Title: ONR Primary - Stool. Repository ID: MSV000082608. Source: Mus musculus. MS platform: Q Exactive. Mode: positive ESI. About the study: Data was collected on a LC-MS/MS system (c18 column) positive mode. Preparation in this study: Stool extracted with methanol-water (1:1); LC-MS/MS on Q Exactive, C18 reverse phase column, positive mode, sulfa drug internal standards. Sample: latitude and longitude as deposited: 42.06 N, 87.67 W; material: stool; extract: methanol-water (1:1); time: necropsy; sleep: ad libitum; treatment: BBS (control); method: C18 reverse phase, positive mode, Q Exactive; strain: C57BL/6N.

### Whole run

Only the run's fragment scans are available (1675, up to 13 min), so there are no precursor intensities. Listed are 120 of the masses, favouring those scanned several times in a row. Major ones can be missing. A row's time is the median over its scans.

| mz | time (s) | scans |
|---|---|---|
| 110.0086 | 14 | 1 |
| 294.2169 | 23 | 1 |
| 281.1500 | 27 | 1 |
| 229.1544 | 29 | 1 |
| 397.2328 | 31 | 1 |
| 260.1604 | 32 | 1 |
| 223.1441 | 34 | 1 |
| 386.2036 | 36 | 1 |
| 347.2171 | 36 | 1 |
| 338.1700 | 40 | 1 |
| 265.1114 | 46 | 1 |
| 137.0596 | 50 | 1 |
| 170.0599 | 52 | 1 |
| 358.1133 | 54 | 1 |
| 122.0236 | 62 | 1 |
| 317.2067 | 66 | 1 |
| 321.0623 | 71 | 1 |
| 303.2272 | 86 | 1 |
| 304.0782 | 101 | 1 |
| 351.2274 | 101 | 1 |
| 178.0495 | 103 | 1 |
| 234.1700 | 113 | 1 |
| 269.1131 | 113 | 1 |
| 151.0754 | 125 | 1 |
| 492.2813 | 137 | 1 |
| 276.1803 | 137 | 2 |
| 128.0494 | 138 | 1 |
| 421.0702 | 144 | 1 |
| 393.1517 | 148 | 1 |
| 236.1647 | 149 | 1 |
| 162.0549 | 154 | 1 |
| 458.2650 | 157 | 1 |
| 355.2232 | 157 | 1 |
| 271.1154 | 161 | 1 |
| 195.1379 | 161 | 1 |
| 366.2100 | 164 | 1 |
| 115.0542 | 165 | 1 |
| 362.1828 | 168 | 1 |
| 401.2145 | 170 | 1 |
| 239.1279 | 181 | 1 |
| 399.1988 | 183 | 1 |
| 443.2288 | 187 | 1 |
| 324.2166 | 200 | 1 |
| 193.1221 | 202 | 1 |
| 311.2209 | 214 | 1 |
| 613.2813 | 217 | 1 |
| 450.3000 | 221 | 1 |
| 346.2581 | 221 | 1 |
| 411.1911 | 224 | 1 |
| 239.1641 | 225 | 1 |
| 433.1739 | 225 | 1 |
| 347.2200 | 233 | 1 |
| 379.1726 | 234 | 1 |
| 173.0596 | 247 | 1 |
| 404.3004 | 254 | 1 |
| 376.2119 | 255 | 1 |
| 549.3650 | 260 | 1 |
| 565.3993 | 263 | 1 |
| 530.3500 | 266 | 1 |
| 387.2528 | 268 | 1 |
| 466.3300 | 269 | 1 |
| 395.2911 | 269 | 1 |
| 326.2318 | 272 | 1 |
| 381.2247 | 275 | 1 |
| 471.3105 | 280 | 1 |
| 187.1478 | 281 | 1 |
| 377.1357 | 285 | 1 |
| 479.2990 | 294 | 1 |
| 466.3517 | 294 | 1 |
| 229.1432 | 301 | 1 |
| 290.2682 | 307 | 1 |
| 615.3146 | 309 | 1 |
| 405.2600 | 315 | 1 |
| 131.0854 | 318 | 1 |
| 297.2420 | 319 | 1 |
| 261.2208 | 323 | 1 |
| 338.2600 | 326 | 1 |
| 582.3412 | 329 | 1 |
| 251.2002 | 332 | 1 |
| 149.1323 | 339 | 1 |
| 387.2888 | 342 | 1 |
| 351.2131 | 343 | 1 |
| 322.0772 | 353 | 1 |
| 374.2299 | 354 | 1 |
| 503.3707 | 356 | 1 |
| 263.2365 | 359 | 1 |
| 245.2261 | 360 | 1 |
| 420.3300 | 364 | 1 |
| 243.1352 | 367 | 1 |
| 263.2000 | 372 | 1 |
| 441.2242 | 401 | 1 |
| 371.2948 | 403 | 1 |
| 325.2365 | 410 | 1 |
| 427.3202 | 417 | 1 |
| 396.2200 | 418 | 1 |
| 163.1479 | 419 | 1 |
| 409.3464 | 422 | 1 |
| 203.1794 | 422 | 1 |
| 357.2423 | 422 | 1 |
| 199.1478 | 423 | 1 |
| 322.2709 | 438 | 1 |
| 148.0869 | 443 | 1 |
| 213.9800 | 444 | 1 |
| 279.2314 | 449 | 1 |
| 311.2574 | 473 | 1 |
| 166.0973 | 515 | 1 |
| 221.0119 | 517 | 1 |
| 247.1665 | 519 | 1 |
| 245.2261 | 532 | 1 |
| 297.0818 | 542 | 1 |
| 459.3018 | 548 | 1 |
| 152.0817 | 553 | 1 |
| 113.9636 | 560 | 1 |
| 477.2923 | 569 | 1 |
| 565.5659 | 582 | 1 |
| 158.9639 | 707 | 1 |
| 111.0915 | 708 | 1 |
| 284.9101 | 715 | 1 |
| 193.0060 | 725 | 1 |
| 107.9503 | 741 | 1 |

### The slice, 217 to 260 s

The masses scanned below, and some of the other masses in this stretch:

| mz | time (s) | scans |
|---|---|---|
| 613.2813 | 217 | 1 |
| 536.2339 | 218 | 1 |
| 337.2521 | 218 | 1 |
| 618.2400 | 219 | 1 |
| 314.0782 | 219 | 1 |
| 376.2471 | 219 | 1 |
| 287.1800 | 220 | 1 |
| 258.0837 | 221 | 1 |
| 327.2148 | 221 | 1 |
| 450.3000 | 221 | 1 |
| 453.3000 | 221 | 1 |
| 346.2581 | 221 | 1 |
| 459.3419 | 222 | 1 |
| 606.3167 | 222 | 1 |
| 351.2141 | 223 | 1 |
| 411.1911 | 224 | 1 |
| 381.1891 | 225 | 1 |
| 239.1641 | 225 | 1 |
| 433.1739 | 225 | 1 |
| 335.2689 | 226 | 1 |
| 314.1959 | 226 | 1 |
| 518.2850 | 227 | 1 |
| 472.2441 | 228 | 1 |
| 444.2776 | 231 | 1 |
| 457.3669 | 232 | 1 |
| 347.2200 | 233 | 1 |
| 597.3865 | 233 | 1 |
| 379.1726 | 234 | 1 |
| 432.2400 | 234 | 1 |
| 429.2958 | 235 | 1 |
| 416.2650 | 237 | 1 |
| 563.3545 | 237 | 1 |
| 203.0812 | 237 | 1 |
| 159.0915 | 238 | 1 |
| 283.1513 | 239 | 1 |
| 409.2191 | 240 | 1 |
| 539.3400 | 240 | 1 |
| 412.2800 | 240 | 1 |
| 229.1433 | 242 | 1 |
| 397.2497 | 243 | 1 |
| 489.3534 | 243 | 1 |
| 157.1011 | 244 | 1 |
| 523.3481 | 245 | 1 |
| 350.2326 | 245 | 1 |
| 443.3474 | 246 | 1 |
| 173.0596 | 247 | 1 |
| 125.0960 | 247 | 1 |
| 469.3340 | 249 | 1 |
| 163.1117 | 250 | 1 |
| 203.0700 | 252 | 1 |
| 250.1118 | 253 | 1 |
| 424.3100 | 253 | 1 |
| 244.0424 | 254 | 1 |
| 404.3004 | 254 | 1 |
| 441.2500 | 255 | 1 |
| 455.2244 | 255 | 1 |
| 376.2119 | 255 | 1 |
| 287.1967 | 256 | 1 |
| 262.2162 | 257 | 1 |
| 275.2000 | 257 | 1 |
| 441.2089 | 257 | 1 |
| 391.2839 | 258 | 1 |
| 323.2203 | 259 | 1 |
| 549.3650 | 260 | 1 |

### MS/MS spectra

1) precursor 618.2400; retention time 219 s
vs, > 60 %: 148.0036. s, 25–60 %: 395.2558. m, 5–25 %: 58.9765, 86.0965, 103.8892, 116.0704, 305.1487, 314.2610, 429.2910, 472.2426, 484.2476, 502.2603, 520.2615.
Tentatively 3-Sulfocholyltaurine, CC(CCC(=O)NCCS(=O)(=O)O)C1CCC2C3C(O)CC4CC(OS(=O)(=O)O)CCC4(C)C3CC(O)C12C or a related isomer (C26H45NO10S2, [M+Na]+). (p = 0.51). Likely class: Steroids and steroid derivatives.
Ranked candidates for C26H45NO10S2 [M+Na]+: 3-Sulfocholyltaurine, CC(CCC(=O)NCCS(=O)(=O)O)C1CCC2C3C(O)CC4CC(OS(=O)(=O)O)CCC4(C)C3CC(O)C12C: 13% | CC(CCC(=O)NCCS(=O)(=O)O)C1CCC2C3C(OS(=O)(=O)O)CC4CC(O)CCC4(C)C3CC(O)C12C: 9% | CC(CCC(=O)NCCS(=O)(=O)O)C1CCC2C3C(OS(=O)(=O)O)C(O)C4CC(O)CCC4(C)C3CCC12C: 7% | none of these: 71%
Assigned peaks: 502.2603: C22H41NNaO10+ | 116.0704: C5H10NO2+ | 86.0965: C5H12N+

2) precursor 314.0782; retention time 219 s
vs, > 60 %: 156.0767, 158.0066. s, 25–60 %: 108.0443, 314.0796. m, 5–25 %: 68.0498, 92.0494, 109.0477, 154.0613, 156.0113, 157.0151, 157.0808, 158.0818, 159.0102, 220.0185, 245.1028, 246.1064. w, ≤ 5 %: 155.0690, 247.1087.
By mass alone: 156.0767 C6H10N3O2+, 108.0443 C6H6NO+, 92.0494 C6H6N+, 68.0498 C4H6N+.

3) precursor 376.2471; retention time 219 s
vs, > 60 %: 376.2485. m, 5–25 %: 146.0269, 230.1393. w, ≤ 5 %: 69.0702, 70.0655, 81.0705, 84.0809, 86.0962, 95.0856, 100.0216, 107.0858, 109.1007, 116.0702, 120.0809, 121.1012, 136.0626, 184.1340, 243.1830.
Ion formula probably C22H34NO4+. (p = 0.70).
Assigned peaks: 376.2485: C22H34NO4+ precursor | 230.1393: C11H20NO4+ | 184.1340: C10H18NO2+ | 121.1012: C9H13+ | 120.0809: C8H10N+ | 116.0702: C5H10NO2+ | 109.1007: C8H13+ | 107.0858: C8H11+ | 95.0856: C7H11+ | 86.0962: C5H12N+ | 84.0809: C5H10N+ | 81.0705: C6H9+ | 70.0655: C4H8N+ | 69.0702: C5H9+

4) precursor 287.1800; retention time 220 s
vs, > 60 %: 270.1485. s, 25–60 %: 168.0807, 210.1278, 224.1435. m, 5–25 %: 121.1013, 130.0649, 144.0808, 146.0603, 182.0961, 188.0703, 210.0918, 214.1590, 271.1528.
By mass alone: 121.1013 C9H13+.

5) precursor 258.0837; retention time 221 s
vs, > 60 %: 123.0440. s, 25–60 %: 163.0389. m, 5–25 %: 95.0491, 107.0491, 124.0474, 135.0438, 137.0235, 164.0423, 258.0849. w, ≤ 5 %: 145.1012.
Ion formula probably C15H13O4+. What was isolated is the M+1 isotope of that ion. (p = 0.56)

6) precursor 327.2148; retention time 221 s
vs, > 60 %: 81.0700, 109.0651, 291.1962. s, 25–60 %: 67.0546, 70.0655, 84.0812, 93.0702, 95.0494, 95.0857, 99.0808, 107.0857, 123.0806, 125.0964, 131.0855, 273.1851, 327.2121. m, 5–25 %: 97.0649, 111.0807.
By mass alone: 131.0855 C10H11+, 125.0964 C8H13O+, 123.0806 C8H11O+, 111.0807 C7H11O+, 109.0651 C7H9O+, 107.0857 C8H11+, 99.0808 C6H11O+, 97.0649 C6H9O+, 95.0857 C7H11+, 95.0494 C6H7O+, 93.0702 C7H9+, 84.0812 C5H10N+, 81.0700 C6H9+, 70.0655 C4H8N+, 67.0546 C5H7+.

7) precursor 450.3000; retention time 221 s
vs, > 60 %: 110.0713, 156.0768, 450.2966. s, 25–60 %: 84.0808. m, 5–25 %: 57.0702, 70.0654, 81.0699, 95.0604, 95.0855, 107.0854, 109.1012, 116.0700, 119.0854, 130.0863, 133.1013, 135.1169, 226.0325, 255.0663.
By mass alone: 156.0768 C6H10N3O2+, 135.1169 C10H15+, 133.1013 C10H13+, 130.0863 C6H12NO2+, 119.0854 C9H11+, 116.0700 C5H10NO2+, 110.0713 C5H8N3+, 109.1012 C8H13+, 107.0854 C8H11+, 95.0855 C7H11+, 95.0604 C5H7N2+, 84.0808 C5H10N+, 81.0699 C6H9+, 70.0654 C4H8N+, 57.0702 C4H9+.

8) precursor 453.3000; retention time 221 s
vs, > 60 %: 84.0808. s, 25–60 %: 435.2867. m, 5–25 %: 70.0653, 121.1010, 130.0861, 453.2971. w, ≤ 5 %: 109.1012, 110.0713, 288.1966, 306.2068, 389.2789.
By mass alone: 130.0861 C6H12NO2+, 121.1010 C9H13+, 84.0808 C5H10N+, 70.0653 C4H8N+.

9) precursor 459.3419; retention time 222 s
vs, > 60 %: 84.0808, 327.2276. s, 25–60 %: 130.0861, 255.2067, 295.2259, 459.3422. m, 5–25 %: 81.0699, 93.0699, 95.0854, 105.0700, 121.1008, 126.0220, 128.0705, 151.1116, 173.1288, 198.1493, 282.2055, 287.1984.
C24H47N2O6+; most likely C24H46N2O6 as [M+H]+. No structure assigned. (p = 0.74). Likely class: Carboxylic acids and derivatives.
Assigned peaks: 459.3422: C24H47N2O6+ precursor | 327.2276: C17H31N2O4+ | 295.2259: C18H31O3+ | 282.2055: C16H28NO3+ | 255.2067: C14H27N2O2+ | 198.1493: C11H20NO2+ | 173.1288: C8H17N2O2+ | 151.1116: C10H15O+ | 130.0861: C6H12NO2+ | 128.0705: C6H10NO2+ | 121.1008: C9H13+ | 105.0700: C8H9+ | 95.0854: C7H11+ | 93.0699: C7H9+ | 84.0808: C5H10N+ | 81.0699: C6H9+

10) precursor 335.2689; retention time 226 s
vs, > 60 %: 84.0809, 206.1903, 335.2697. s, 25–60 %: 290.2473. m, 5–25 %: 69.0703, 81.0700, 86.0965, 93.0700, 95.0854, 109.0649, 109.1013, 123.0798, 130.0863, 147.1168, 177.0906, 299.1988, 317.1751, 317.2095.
Composition C20H35N2O2+; not identified further. (p = 0.99). Likely class: Carboxylic acids and derivatives.
Assigned peaks: 335.2697: C20H35N2O2+ precursor | 290.2473: C19H32NO+ | 206.1903: C14H24N+ | 177.0906: C11H13O2+ | 147.1168: C11H15+ | 130.0863: C6H12NO2+ | 123.0798: C8H11O+ | 109.1013: C8H13+ | 109.0649: C7H9O+ | 95.0854: C7H11+ | 93.0700: C7H9+ | 86.0965: C5H12N+ | 84.0809: C5H10N+ | 81.0700: C6H9+ | 69.0703: C5H9+

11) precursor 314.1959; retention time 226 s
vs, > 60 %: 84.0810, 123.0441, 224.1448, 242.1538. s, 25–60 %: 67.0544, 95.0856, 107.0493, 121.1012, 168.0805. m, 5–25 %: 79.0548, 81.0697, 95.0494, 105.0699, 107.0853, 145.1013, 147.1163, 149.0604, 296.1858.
Ion formula probably C16H28NO5+. (p = 0.80).
Assigned peaks: 296.1858: C16H26NO4+ | 242.1538: C16H20NO+ | 168.0805: C12H10N+ | 149.0604: C9H9O2+ | 147.1163: C11H15+ | 145.1013: C11H13+ | 123.0441: C7H7O2+ | 121.1012: C9H13+ | 107.0853: C8H11+ | 107.0493: C7H7O+ | 105.0699: C8H9+ | 95.0856: C7H11+ | 95.0494: C6H7O+ | 81.0697: C6H9+ | 79.0548: C6H7+ | 67.0544: C5H7+

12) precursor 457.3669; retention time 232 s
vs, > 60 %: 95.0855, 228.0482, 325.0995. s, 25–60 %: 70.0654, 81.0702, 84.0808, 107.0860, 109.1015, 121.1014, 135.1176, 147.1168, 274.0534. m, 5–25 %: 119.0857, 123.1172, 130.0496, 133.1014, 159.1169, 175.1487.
By mass alone: 159.1169 C12H15+, 147.1168 C11H15+, 133.1014 C10H13+, 130.0496 C5H8NO3+, 123.1172 C9H15+, 121.1014 C9H13+, 119.0857 C9H11+, 109.1015 C8H13+, 107.0860 C8H11+, 95.0855 C7H11+, 84.0808 C5H10N+, 81.0702 C6H9+, 70.0654 C4H8N+.

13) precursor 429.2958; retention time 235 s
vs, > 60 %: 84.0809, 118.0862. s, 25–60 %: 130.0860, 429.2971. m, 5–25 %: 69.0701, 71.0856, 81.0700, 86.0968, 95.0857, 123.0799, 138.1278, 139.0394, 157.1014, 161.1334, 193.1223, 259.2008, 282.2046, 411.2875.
Level 4: C22H40N2O6 | [M+H]+.
Assigned peaks: 429.2971: C22H41N2O6+ precursor | 259.2008: C13H27N2O3+ | 193.1223: C12H17O2+ | 157.1014: C12H13+ | 139.0394: C7H7O3+ | 138.1278: C9H16N+ | 130.0860: C6H12NO2+ | 123.0799: C8H11O+ | 118.0862: C5H12NO2+ | 95.0857: C7H11+ | 86.0968: C5H12N+ | 84.0809: C5H10N+ | 81.0700: C6H9+ | 71.0856: C5H11+ | 69.0701: C5H9+

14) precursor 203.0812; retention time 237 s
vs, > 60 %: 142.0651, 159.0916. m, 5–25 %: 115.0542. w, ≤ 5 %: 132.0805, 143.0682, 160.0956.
Composition C11H11N2O2+; not identified further. (p = 0.99).
Assigned peaks: 159.0916: C10H11N2+ | 142.0651: C10H8N+ | 132.0805: C9H10N+ | 115.0542: C9H7+

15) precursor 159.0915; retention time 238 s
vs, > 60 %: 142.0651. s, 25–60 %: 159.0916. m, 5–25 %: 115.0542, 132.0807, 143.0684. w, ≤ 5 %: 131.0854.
Composition C10H11N2+; not identified further. (p = 1.00).
Assigned peaks: 159.0916: C10H11N2+ precursor | 142.0651: C10H8N+ | 132.0807: C9H10N+ | 115.0542: C9H7+

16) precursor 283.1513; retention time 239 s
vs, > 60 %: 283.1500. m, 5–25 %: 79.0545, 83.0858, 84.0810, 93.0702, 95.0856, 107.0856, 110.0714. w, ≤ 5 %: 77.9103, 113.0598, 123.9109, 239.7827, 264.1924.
By mass alone: 113.0598 C6H9O2+, 110.0714 C5H8N3+, 107.0856 C8H11+, 95.0856 C7H11+, 93.0702 C7H9+, 84.0810 C5H10N+, 83.0858 C6H11+, 79.0545 C6H7+. Ranked ion formulas (unconfirmed): C11H19N6O3+, score 0.25.

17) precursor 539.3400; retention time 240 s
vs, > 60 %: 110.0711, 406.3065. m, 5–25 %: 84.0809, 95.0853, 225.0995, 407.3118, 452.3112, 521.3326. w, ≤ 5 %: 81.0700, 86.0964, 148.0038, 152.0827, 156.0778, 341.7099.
By mass alone: 110.0711 C5H8N3+, 95.0853 C7H11+, 84.0809 C5H10N+.

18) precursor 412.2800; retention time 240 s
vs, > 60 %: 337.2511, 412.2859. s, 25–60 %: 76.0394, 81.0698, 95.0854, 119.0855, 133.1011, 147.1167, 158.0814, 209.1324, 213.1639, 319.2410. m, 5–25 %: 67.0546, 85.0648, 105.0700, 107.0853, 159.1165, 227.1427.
By mass alone: 159.1165 C12H15+, 158.0814 C7H12NO3+, 147.1167 C11H15+, 133.1011 C10H13+, 119.0855 C9H11+, 107.0853 C8H11+, 105.0700 C8H9+, 95.0854 C7H11+, 85.0648 C5H9O+, 81.0698 C6H9+, 76.0394 C2H6NO2+, 67.0546 C5H7+.

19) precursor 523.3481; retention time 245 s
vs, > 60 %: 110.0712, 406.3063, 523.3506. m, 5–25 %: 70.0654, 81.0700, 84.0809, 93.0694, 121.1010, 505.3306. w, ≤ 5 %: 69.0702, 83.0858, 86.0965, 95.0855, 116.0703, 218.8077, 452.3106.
C27H47N4O6+; most likely C27H46N4O6 as [M+H]+. No structure assigned. (p = 0.78).
Assigned peaks: 523.3506: C27H47N4O6+ precursor | 452.3106: C24H42N3O5+ | 406.3063: C23H40N3O3+ | 121.1010: C9H13+ | 116.0703: C5H10NO2+ | 110.0712: C5H8N3+ | 95.0855: C7H11+ | 93.0694: C7H9+ | 86.0965: C5H12N+ | 84.0809: C5H10N+ | 83.0858: C6H11+ | 81.0700: C6H9+ | 70.0654: C4H8N+ | 69.0702: C5H9+

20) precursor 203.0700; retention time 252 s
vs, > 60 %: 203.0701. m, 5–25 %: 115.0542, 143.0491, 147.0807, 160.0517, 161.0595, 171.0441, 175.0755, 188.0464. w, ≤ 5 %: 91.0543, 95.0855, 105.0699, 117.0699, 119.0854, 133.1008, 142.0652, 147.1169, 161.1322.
Composition C12H11O3+; not identified further. (p = 1.00).
Assigned peaks: 203.0701: C12H11O3+ precursor | 188.0464: C11H8O3+• | 175.0755: C11H11O2+ | 171.0441: C11H7O2+ | 161.0595: C10H9O2+ | 160.0517: C10H8O2+• | 147.0807: C10H11O+ | 143.0491: C10H7O+ | 119.0854: C9H11+ | 117.0699: C9H9+ | 115.0542: C9H7+ | 105.0699: C8H9+ | 91.0543: C7H7+

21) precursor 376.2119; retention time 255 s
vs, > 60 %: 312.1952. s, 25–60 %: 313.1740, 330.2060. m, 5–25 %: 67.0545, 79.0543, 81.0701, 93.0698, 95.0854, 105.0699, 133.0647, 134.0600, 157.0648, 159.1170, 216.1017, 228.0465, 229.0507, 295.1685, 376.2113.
Ion formula probably C21H30NO5+. (p = 0.79).
Assigned peaks: 376.2113: C21H30NO5+ precursor | 330.2060: C20H28NO3+ | 312.1952: C20H26NO2+ | 295.1685: C20H23O2+ | 216.1017: C13H14NO2+ | 159.1170: C12H15+ | 157.0648: C11H9O+ | 134.0600: C8H8NO+ | 133.0647: C9H9O+ | 105.0699: C8H9+ | 95.0854: C7H11+ | 93.0698: C7H9+ | 81.0701: C6H9+ | 79.0543: C6H7+ | 67.0545: C5H7+

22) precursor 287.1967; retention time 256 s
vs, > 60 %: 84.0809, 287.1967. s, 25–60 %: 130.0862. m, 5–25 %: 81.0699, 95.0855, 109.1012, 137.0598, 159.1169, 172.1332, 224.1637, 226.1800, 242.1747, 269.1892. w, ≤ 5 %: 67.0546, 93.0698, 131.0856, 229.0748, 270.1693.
C14H27N2O4+; most likely C14H26N2O4 as [M+H]+. No structure assigned. (p = 0.82). Likely class: Carboxylic acids and derivatives.
Assigned peaks: 287.1967: C14H27N2O4+ precursor | 270.1693: C14H24NO4+ | 242.1747: C13H24NO3+ | 226.1800: C13H24NO2+ | 224.1637: C13H22NO2+ | 172.1332: C9H18NO2+ | 159.1169: C12H15+ | 137.0598: C8H9O2+ | 131.0856: C10H11+ | 130.0862: C6H12NO2+ | 109.1012: C8H13+ | 95.0855: C7H11+ | 93.0698: C7H9+ | 84.0809: C5H10N+ | 81.0699: C6H9+ | 67.0546: C5H7+

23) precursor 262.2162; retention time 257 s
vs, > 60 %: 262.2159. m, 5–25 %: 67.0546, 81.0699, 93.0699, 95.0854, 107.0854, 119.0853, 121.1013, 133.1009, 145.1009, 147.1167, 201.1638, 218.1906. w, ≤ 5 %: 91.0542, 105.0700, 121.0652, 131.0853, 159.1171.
Ion formula probably C17H28NO+. (p = 0.80).
Assigned peaks: 262.2159: C17H28NO+ precursor | 218.1906: C15H24N+ | 201.1638: C15H21+ | 159.1171: C12H15+ | 147.1167: C11H15+ | 145.1009: C11H13+ | 133.1009: C10H13+ | 131.0853: C10H11+ | 121.1013: C9H13+ | 121.0652: C8H9O+ | 119.0853: C9H11+ | 107.0854: C8H11+ | 105.0700: C8H9+ | 95.0854: C7H11+ | 93.0699: C7H9+ | 91.0542: C7H7+ | 81.0699: C6H9+ | 67.0546: C5H7+

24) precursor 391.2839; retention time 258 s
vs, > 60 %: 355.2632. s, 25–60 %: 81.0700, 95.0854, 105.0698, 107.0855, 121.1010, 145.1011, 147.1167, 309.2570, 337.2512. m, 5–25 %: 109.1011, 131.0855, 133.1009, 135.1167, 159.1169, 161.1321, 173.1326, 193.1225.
C24H39O4+; most likely C24H38O4 as [M+H]+. No structure assigned. (p = 0.91). Likely class: Steroids and steroid derivatives.
Assigned peaks: 355.2632: C24H35O2+ | 337.2512: C24H33O+ | 309.2570: C23H33+ | 193.1225: C12H17O2+ | 173.1326: C13H17+ | 161.1321: C12H17+ | 159.1169: C12H15+ | 147.1167: C11H15+ | 145.1011: C11H13+ | 135.1167: C10H15+ | 133.1009: C10H13+ | 131.0855: C10H11+ | 121.1010: C9H13+ | 109.1011: C8H13+ | 107.0855: C8H11+ | 105.0698: C8H9+ | 95.0854: C7H11+ | 81.0700: C6H9+

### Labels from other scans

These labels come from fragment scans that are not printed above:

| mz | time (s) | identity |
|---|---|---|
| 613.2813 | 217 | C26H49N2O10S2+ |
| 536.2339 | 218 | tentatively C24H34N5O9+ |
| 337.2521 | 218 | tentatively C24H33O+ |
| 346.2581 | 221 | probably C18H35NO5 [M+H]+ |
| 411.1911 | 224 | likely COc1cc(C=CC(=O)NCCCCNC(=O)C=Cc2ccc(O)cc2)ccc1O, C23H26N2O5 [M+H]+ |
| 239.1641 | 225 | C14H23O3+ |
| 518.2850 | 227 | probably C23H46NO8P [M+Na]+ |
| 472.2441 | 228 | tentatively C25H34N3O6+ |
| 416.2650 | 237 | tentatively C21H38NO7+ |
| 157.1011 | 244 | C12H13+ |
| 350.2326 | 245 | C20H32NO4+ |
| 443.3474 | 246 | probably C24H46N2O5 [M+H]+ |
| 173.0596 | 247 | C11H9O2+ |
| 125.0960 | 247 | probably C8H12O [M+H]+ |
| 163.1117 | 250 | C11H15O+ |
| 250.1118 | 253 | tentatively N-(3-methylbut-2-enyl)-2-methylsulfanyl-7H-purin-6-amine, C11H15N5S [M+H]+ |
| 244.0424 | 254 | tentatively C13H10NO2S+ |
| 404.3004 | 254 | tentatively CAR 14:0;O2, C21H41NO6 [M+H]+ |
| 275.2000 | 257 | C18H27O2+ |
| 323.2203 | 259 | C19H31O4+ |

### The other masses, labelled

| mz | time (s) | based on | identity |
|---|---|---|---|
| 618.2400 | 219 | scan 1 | tentatively 3-Sulfocholyltaurine or an isomer, C26H45NO10S2 [M+Na]+ |
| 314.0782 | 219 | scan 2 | unassigned |
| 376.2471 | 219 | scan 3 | tentatively C22H34NO4+ |
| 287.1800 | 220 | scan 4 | unassigned |
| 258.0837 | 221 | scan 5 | perhaps an isotope peak of C15H13O4+ |
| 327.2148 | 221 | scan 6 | unassigned |
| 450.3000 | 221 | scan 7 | unassigned |
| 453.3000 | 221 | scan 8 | unassigned |
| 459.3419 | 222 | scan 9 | probably C24H46N2O6 [M+H]+ |
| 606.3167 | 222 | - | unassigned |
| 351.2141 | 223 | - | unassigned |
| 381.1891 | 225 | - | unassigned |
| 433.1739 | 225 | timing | probably [M+Na]+ of the molecule that gives 411.1911 (C23H26N2O5) |
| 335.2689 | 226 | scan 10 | C20H35N2O2+ |
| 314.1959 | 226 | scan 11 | tentatively C16H28NO5+ |
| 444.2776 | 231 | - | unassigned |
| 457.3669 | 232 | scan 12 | unassigned |
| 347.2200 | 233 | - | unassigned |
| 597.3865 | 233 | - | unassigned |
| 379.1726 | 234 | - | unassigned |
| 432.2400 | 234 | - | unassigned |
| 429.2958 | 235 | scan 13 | probably C22H40N2O6 [M+H]+ |
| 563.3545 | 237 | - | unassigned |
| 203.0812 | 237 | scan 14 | C11H11N2O2+ |
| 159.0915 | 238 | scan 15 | C10H11N2+ |
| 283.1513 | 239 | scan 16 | unassigned |
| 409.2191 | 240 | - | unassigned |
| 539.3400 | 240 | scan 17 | unassigned |
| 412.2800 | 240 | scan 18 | unassigned |
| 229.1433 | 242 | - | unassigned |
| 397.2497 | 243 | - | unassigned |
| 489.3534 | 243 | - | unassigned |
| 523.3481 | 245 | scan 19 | probably C27H46N4O6 [M+H]+ |
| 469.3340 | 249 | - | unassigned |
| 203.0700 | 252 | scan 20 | C12H11O3+ |
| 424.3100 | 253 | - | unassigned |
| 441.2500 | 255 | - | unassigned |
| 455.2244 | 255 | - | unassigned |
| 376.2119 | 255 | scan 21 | tentatively C21H30NO5+ |
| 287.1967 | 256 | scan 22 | probably C14H26N2O4 [M+H]+ |
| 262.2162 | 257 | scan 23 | tentatively C17H28NO+ |
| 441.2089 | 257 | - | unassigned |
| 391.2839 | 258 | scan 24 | probably C24H38O4 [M+H]+ |
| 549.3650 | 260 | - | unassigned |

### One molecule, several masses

- At 224 s, 2 masses probably come from one molecule, likely COc1cc(C=CC(=O)NCCCCNC(=O)C=Cc2ccc(O)cc2)ccc1O (C23H26N2O5): 411.1911 [M+H]+ and 433.1739 [M+Na]+.